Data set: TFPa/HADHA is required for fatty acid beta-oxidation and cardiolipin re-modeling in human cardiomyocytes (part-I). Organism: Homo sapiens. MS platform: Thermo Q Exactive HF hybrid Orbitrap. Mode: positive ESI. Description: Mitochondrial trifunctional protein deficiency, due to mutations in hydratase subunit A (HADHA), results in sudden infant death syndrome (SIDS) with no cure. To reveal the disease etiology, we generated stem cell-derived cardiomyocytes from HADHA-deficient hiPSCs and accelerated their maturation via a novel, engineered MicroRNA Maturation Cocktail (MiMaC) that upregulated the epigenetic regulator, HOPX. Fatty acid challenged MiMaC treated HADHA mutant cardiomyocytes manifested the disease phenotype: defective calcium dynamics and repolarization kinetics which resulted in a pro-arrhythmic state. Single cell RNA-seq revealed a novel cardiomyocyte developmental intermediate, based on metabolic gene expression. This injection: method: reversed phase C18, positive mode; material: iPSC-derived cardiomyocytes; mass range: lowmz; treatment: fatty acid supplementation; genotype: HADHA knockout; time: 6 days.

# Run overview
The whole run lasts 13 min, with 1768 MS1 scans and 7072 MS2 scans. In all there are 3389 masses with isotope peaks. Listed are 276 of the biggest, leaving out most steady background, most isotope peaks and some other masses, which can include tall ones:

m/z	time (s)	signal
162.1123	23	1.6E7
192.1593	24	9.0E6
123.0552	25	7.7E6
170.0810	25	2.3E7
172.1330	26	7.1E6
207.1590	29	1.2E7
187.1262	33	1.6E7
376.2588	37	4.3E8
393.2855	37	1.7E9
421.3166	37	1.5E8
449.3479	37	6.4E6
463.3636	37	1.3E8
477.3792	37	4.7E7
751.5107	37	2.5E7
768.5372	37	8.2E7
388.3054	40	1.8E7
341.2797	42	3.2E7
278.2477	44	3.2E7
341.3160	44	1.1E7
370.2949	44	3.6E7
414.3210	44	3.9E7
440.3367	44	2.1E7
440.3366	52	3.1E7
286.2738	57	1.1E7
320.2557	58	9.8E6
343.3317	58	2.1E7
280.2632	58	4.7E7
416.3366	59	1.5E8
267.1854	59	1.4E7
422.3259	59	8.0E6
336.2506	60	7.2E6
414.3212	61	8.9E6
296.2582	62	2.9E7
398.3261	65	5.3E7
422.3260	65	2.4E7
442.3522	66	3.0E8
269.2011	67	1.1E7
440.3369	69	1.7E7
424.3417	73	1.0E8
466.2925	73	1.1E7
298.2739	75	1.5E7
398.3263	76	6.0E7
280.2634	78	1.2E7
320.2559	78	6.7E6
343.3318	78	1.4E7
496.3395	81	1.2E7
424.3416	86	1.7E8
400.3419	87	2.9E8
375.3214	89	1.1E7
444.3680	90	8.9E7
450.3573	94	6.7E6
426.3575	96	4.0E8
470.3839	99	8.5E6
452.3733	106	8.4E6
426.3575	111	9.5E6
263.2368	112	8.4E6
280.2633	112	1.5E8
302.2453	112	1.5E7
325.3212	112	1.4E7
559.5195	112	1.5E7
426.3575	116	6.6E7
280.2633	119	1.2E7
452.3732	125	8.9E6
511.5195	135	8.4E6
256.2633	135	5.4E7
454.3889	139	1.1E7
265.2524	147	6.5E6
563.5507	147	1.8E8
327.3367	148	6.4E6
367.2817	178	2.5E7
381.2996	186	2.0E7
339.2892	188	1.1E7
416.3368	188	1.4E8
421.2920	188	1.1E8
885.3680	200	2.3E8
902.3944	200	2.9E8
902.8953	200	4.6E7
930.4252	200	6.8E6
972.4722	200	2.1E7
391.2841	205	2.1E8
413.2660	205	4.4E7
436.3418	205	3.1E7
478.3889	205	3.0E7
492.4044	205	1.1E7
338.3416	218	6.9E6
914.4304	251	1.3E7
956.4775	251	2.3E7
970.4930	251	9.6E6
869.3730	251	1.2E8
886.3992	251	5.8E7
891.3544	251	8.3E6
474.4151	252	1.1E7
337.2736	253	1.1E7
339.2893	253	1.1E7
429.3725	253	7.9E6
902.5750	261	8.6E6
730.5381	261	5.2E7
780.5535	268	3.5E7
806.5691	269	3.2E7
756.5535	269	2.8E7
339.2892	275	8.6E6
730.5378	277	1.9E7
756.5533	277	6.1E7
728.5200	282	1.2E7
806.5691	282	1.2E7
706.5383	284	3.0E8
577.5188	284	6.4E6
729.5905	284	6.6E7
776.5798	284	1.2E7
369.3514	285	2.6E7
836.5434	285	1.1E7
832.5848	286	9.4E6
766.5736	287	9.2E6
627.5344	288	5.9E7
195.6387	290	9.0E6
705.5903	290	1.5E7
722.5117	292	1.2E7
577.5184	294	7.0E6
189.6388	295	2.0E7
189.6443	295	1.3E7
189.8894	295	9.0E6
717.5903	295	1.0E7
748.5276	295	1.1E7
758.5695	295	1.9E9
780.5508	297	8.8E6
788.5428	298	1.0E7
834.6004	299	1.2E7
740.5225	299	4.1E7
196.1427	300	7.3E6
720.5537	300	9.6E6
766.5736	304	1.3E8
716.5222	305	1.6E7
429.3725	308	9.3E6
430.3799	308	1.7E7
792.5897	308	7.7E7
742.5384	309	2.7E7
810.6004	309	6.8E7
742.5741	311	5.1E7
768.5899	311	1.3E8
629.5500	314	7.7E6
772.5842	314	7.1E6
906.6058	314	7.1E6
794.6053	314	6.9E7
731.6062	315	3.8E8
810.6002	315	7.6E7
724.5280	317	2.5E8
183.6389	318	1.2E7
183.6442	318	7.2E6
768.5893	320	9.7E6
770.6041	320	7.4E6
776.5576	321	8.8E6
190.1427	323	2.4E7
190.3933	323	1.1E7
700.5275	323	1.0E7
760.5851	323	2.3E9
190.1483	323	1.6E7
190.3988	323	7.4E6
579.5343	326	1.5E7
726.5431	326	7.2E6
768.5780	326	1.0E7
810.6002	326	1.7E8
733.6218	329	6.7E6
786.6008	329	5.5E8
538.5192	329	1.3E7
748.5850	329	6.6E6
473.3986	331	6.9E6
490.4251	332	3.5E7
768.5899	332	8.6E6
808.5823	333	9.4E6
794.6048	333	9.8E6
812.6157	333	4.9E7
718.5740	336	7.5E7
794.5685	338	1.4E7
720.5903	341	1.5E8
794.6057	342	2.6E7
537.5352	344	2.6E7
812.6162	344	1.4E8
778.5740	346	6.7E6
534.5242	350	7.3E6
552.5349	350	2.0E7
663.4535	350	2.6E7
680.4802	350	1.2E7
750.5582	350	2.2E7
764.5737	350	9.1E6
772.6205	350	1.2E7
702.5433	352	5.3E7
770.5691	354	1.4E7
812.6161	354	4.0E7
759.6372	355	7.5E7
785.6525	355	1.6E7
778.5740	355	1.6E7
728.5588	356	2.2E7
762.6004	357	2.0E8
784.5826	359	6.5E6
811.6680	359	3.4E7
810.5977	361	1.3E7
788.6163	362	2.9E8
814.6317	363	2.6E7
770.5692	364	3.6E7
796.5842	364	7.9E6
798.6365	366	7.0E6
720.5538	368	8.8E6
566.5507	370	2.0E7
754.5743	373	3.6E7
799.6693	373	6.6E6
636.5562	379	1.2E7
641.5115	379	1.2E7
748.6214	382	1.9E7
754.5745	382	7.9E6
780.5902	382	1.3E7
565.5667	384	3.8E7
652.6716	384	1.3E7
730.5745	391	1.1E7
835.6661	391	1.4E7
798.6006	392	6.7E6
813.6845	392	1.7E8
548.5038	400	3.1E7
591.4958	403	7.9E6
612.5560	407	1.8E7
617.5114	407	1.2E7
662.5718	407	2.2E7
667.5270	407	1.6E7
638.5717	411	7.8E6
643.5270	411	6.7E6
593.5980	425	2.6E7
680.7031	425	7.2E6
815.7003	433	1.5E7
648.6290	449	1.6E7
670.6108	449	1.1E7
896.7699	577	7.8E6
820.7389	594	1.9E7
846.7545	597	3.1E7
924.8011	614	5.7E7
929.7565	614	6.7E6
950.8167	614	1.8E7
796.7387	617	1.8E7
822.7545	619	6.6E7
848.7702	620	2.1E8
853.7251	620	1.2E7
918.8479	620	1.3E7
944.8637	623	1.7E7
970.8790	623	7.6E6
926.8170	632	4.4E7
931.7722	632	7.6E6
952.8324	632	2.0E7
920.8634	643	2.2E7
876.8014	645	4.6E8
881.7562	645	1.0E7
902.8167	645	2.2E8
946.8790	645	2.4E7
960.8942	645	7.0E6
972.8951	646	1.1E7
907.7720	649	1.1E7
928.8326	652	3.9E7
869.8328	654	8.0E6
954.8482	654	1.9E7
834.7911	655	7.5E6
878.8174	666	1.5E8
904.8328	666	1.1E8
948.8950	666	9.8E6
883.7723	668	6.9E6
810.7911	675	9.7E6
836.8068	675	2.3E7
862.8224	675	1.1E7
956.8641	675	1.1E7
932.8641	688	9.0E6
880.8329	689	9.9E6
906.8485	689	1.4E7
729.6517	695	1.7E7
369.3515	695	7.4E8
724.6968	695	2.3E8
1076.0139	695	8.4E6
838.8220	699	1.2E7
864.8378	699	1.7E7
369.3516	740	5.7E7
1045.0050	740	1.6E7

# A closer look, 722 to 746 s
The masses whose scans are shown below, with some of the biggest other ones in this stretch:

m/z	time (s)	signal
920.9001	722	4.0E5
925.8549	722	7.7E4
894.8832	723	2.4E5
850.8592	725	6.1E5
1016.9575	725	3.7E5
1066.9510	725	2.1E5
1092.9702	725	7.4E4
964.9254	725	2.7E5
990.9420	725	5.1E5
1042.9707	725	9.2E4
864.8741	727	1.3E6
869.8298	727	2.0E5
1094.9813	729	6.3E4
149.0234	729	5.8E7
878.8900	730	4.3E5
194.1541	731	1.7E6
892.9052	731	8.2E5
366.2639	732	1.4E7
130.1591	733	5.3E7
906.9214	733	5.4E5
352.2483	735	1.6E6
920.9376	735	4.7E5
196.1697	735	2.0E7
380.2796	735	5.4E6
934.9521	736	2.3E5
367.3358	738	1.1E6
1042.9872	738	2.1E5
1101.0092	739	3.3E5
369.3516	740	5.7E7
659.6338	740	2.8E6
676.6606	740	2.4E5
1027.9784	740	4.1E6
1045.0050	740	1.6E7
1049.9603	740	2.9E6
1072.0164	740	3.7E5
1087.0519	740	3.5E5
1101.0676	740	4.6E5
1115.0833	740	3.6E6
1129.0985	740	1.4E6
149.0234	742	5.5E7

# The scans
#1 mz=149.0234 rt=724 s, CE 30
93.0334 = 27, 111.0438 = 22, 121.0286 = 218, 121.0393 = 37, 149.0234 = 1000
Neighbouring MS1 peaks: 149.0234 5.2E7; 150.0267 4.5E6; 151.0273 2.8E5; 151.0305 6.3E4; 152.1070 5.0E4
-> Composition C8H5O3+; not identified further.
Fragment ions: 93.0334 C6H5O+ | 121.0286 C7H5O2+ | 149.0234 C8H5O3+ (precursor)

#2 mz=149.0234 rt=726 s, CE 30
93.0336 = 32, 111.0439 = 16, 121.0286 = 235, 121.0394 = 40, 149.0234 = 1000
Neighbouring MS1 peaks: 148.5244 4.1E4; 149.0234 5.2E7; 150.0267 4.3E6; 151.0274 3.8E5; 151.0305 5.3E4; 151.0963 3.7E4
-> Composition C8H5O3+; not identified further.
Fragment ions: 93.0336 C6H5O+ | 121.0286 C7H5O2+ | 149.0234 C8H5O3+ (precursor)

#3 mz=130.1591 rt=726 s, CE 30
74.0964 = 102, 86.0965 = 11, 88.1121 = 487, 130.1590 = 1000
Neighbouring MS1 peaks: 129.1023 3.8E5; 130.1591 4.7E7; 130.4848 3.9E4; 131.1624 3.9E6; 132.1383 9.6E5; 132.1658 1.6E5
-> Composition C8H20N+; not identified further. Class: Organonitrogen compounds.
Fragment ions: 74.0964 C4H12N+ | 88.1121 C5H14N+ | 130.1590 C8H20N+ (precursor)

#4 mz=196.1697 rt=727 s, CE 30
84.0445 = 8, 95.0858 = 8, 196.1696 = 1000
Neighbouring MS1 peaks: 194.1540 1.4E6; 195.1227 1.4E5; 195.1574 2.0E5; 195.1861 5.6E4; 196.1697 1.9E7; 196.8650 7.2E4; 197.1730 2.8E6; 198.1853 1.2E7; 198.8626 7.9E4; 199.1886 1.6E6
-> Composition C12H22NO+; not identified further.
Fragment ions: 84.0445 C4H6NO+ | 95.0858 C7H11+ | 196.1696 C12H22NO+ (precursor)

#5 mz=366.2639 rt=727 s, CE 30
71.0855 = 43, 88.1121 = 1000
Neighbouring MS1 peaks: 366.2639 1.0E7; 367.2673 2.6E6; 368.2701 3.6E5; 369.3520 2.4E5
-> Composition C21H36NO4+; not identified further.
Fragment ions: 71.0855 C5H11+ | 88.1121 C5H14N+

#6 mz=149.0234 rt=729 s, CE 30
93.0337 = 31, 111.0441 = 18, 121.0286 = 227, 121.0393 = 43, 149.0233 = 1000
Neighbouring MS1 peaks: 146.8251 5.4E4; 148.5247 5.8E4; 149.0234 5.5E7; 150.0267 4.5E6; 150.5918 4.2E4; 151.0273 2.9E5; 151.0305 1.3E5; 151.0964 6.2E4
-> Composition C8H5O3+; not identified further.
Fragment ions: 93.0337 C6H5O+ | 121.0286 C7H5O2+ | 149.0233 C8H5O3+ (precursor)

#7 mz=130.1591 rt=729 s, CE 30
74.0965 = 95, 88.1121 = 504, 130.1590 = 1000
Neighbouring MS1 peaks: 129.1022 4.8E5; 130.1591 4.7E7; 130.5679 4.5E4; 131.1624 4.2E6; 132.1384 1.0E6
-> Composition C8H20N+; not identified further.
Fragment ions: 74.0965 C4H12N+ | 88.1121 C5H14N+ | 130.1590 C8H20N+ (precursor)

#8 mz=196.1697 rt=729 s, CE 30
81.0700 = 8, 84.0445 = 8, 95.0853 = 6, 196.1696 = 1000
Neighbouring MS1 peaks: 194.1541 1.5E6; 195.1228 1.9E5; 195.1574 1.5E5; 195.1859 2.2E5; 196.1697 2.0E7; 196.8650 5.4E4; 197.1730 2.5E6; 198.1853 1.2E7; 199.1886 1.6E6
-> Composition C12H22NO+; not identified further.
Fragment ions: 81.0700 C6H9+ | 84.0445 C4H6NO+ | 95.0853 C7H11+ | 196.1696 C12H22NO+ (precursor)

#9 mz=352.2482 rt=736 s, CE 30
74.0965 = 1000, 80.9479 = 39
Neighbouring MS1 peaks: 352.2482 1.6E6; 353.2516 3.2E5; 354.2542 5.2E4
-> Composition C20H34NO4+; not identified further.
Fragment ions: 74.0965 C4H12N+

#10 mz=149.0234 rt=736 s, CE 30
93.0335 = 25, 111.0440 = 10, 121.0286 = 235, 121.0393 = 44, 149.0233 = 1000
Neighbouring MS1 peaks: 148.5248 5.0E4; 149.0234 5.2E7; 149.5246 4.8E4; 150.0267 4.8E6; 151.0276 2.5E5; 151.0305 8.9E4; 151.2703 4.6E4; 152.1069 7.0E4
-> Composition C8H5O3+; not identified further.
Fragment ions: 93.0335 C6H5O+ | 121.0286 C7H5O2+ | 149.0233 C8H5O3+ (precursor)

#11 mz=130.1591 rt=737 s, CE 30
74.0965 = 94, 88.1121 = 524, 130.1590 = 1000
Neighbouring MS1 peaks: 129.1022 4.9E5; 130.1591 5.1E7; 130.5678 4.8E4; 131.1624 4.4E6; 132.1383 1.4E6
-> Composition C8H20N+; not identified further. Class: Organonitrogen compounds.
Fragment ions: 74.0965 C4H12N+ | 88.1121 C5H14N+ | 130.1590 C8H20N+ (precursor)

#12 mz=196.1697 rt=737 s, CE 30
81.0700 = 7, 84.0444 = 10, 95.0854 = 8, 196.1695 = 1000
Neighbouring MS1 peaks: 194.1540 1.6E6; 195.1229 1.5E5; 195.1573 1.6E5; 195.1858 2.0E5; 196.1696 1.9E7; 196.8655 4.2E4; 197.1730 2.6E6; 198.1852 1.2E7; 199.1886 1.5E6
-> Composition C12H22NO+; not identified further.
Fragment ions: 81.0700 C6H9+ | 84.0444 C4H6NO+ | 95.0854 C7H11+ | 196.1695 C12H22NO+ (precursor)

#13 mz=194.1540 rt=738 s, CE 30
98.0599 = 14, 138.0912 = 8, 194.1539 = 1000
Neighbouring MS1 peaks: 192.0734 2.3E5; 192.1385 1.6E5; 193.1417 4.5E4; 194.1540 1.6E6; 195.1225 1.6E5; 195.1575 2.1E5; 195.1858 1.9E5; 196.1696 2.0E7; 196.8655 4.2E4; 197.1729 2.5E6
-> Composition C12H20NO+; not identified further.
Fragment ions: 98.0599 C5H8NO+ | 138.0912 C8H12NO+ | 194.1539 C12H20NO+ (precursor)

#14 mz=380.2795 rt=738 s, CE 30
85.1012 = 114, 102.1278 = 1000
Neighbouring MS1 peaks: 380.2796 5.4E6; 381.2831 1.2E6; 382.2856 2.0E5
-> Composition C22H38NO4+; not identified further.
Fragment ions: 85.1012 C6H13+ | 102.1278 C6H16N+

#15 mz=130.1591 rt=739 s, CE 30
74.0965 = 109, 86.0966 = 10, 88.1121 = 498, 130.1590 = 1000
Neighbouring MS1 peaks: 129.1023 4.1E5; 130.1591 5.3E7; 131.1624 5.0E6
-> Composition C8H20N+; not identified further.
Fragment ions: 74.0965 C4H12N+ | 88.1121 C5H14N+ | 130.1590 C8H20N+ (precursor)

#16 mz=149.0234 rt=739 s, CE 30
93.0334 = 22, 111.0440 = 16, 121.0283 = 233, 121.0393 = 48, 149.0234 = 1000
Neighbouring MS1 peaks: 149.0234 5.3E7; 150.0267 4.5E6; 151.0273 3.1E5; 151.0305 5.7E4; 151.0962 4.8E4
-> Composition C8H5O3+; not identified further.
Fragment ions: 93.0334 C6H5O+ | 121.0283 C7H5O2+ | 149.0234 C8H5O3+ (precursor)

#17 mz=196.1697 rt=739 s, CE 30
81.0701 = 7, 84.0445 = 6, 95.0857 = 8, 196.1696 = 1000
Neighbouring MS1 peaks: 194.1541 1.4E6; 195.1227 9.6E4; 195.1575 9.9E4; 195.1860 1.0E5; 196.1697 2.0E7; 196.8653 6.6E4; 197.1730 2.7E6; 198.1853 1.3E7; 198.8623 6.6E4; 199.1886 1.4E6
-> Composition C12H22NO+; not identified further.
Fragment ions: 81.0701 C6H9+ | 84.0445 C4H6NO+ | 95.0857 C7H11+ | 196.1696 C12H22NO+ (precursor)

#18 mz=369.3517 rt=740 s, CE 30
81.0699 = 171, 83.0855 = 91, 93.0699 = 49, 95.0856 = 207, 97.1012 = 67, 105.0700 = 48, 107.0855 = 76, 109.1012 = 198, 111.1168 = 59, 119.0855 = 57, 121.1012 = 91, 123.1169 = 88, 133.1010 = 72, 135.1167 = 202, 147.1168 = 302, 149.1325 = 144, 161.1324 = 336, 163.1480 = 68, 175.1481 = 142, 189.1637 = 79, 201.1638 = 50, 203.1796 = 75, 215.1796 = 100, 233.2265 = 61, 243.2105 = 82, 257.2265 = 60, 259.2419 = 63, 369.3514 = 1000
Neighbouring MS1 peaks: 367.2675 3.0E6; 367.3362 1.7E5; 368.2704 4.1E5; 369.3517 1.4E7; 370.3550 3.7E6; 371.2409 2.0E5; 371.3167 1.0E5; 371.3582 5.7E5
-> Composition C27H45+; not identified further. Class: Steroids and steroid derivatives.
Fragment ions: 81.0699 C6H9+ | 83.0855 C6H11+ | 93.0699 C7H9+ | 95.0856 C7H11+ | 97.1012 C7H13+ | 105.0700 C8H9+ | 107.0855 C8H11+ | 109.1012 C8H13+ | 111.1168 C8H15+ | 119.0855 C9H11+ | 121.1012 C9H13+ | 123.1169 C9H15+ | 133.1010 C10H13+ | 135.1167 C10H15+ | 147.1168 C11H15+ | 149.1325 C11H17+ | 161.1324 C12H17+ | 163.1480 C12H19+ | 175.1481 C13H19+ | 189.1637 C14H21+ | 201.1638 C15H21+ | 203.1796 C15H23+ | 215.1796 C16H23+ | 233.2265 C17H29+ | 243.2105 C18H27+ | 257.2265 C19H29+ | 259.2419 C19H31+ | 369.3514 C27H45+ (precursor)

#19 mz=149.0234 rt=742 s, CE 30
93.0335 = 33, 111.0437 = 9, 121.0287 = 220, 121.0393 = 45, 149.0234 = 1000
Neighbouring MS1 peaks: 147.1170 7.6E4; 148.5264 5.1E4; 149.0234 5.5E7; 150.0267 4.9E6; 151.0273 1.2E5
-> Composition C8H5O3+; not identified further.
Fragment ions: 93.0335 C6H5O+ | 121.0287 C7H5O2+ | 149.0234 C8H5O3+ (precursor)

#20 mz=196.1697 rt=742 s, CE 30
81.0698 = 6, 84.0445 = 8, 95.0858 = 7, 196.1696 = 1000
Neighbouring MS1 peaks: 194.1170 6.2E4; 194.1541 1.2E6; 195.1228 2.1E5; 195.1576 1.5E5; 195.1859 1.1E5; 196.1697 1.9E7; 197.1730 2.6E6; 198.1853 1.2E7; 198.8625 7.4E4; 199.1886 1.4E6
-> Composition C12H22NO+; not identified further.
Fragment ions: 81.0698 C6H9+ | 84.0445 C4H6NO+ | 95.0858 C7H11+ | 196.1696 C12H22NO+ (precursor)

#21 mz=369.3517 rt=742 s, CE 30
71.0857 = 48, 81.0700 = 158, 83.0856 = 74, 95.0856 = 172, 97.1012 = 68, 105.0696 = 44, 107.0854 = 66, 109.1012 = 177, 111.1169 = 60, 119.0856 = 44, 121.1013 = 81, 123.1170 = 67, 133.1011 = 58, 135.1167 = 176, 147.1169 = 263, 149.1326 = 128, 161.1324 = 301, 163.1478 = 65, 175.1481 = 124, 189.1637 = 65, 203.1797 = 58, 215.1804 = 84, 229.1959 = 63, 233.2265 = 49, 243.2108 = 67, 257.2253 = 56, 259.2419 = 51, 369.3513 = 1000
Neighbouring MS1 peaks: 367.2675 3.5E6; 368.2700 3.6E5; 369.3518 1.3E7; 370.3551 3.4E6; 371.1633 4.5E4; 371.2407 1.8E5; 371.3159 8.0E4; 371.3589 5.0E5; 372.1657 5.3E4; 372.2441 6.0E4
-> Composition C27H45+; not identified further.
Fragment ions: 71.0857 C5H11+ | 81.0700 C6H9+ | 83.0856 C6H11+ | 95.0856 C7H11+ | 97.1012 C7H13+ | 105.0696 C8H9+ | 107.0854 C8H11+ | 109.1012 C8H13+ | 111.1169 C8H15+ | 119.0856 C9H11+ | 121.1013 C9H13+ | 123.1170 C9H15+ | 133.1011 C10H13+ | 135.1167 C10H15+ | 147.1169 C11H15+ | 149.1326 C11H17+ | 161.1324 C12H17+ | 163.1478 C12H19+ | 175.1481 C13H19+ | 189.1637 C14H21+ | 203.1797 C15H23+ | 229.1959 C17H25+ | 233.2265 C17H29+ | 243.2108 C18H27+ | 257.2253 C19H29+ | 259.2419 C19H31+ | 369.3513 C27H45+ (precursor)

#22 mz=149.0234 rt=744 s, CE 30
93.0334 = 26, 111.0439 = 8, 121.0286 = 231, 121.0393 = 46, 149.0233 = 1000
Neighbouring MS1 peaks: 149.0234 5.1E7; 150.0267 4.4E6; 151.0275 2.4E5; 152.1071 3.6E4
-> Composition C8H5O3+; not identified further.
Fragment ions: 93.0334 C6H5O+ | 121.0286 C7H5O2+ | 149.0233 C8H5O3+ (precursor)

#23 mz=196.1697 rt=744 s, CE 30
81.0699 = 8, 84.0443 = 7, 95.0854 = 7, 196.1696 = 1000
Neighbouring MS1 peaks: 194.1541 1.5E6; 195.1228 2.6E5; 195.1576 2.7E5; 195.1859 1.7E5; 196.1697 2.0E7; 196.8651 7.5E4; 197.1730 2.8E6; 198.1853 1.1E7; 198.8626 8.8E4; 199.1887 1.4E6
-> Composition C12H22NO+; not identified further.
Fragment ions: 81.0699 C6H9+ | 84.0443 C4H6NO+ | 95.0854 C7H11+ | 196.1696 C12H22NO+ (precursor)

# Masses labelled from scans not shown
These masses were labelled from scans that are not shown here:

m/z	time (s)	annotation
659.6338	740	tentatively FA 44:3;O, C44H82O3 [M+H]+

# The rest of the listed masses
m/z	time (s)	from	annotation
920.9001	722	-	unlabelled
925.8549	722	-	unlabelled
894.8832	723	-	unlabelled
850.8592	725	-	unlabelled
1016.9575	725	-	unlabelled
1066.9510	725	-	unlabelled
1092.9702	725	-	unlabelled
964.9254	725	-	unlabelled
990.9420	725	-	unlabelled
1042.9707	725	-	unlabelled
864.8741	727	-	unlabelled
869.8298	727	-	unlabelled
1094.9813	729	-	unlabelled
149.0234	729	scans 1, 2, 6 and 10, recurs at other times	C8H5O3+ (perhaps background, or a peak's tail)
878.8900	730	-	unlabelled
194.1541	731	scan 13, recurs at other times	C12H20NO+ (perhaps background, or a peak's tail)
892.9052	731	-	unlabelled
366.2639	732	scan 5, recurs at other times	C21H36NO4+ (perhaps background, or a peak's tail)
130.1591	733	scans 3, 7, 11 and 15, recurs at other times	C8H20N+ (perhaps background, or a peak's tail)
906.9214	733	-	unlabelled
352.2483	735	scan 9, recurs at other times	C20H34NO4+ (perhaps background, or a peak's tail)
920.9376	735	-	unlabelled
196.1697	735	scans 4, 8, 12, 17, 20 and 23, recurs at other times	C12H22NO+ (perhaps background, or a peak's tail)
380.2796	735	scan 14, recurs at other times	C22H38NO4+ (perhaps background, or a peak's tail)
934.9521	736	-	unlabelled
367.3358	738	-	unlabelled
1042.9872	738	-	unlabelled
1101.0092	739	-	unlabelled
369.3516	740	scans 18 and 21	C27H45+
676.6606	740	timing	probably [M+NH4]+ of the molecule that gives 659.6338 (tentatively FA 44:3;O)
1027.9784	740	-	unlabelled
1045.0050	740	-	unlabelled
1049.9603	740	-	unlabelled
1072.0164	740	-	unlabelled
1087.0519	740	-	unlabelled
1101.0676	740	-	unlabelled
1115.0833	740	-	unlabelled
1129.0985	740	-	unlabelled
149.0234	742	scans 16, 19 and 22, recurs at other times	C8H5O3+ (perhaps background, or a peak's tail)

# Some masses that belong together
- At 740 s, 2 masses probably come from one molecule, tentatively FA 44:3;O (C44H82O3): 659.6338 [M+H]+ and 676.6606 [M+NH4]+.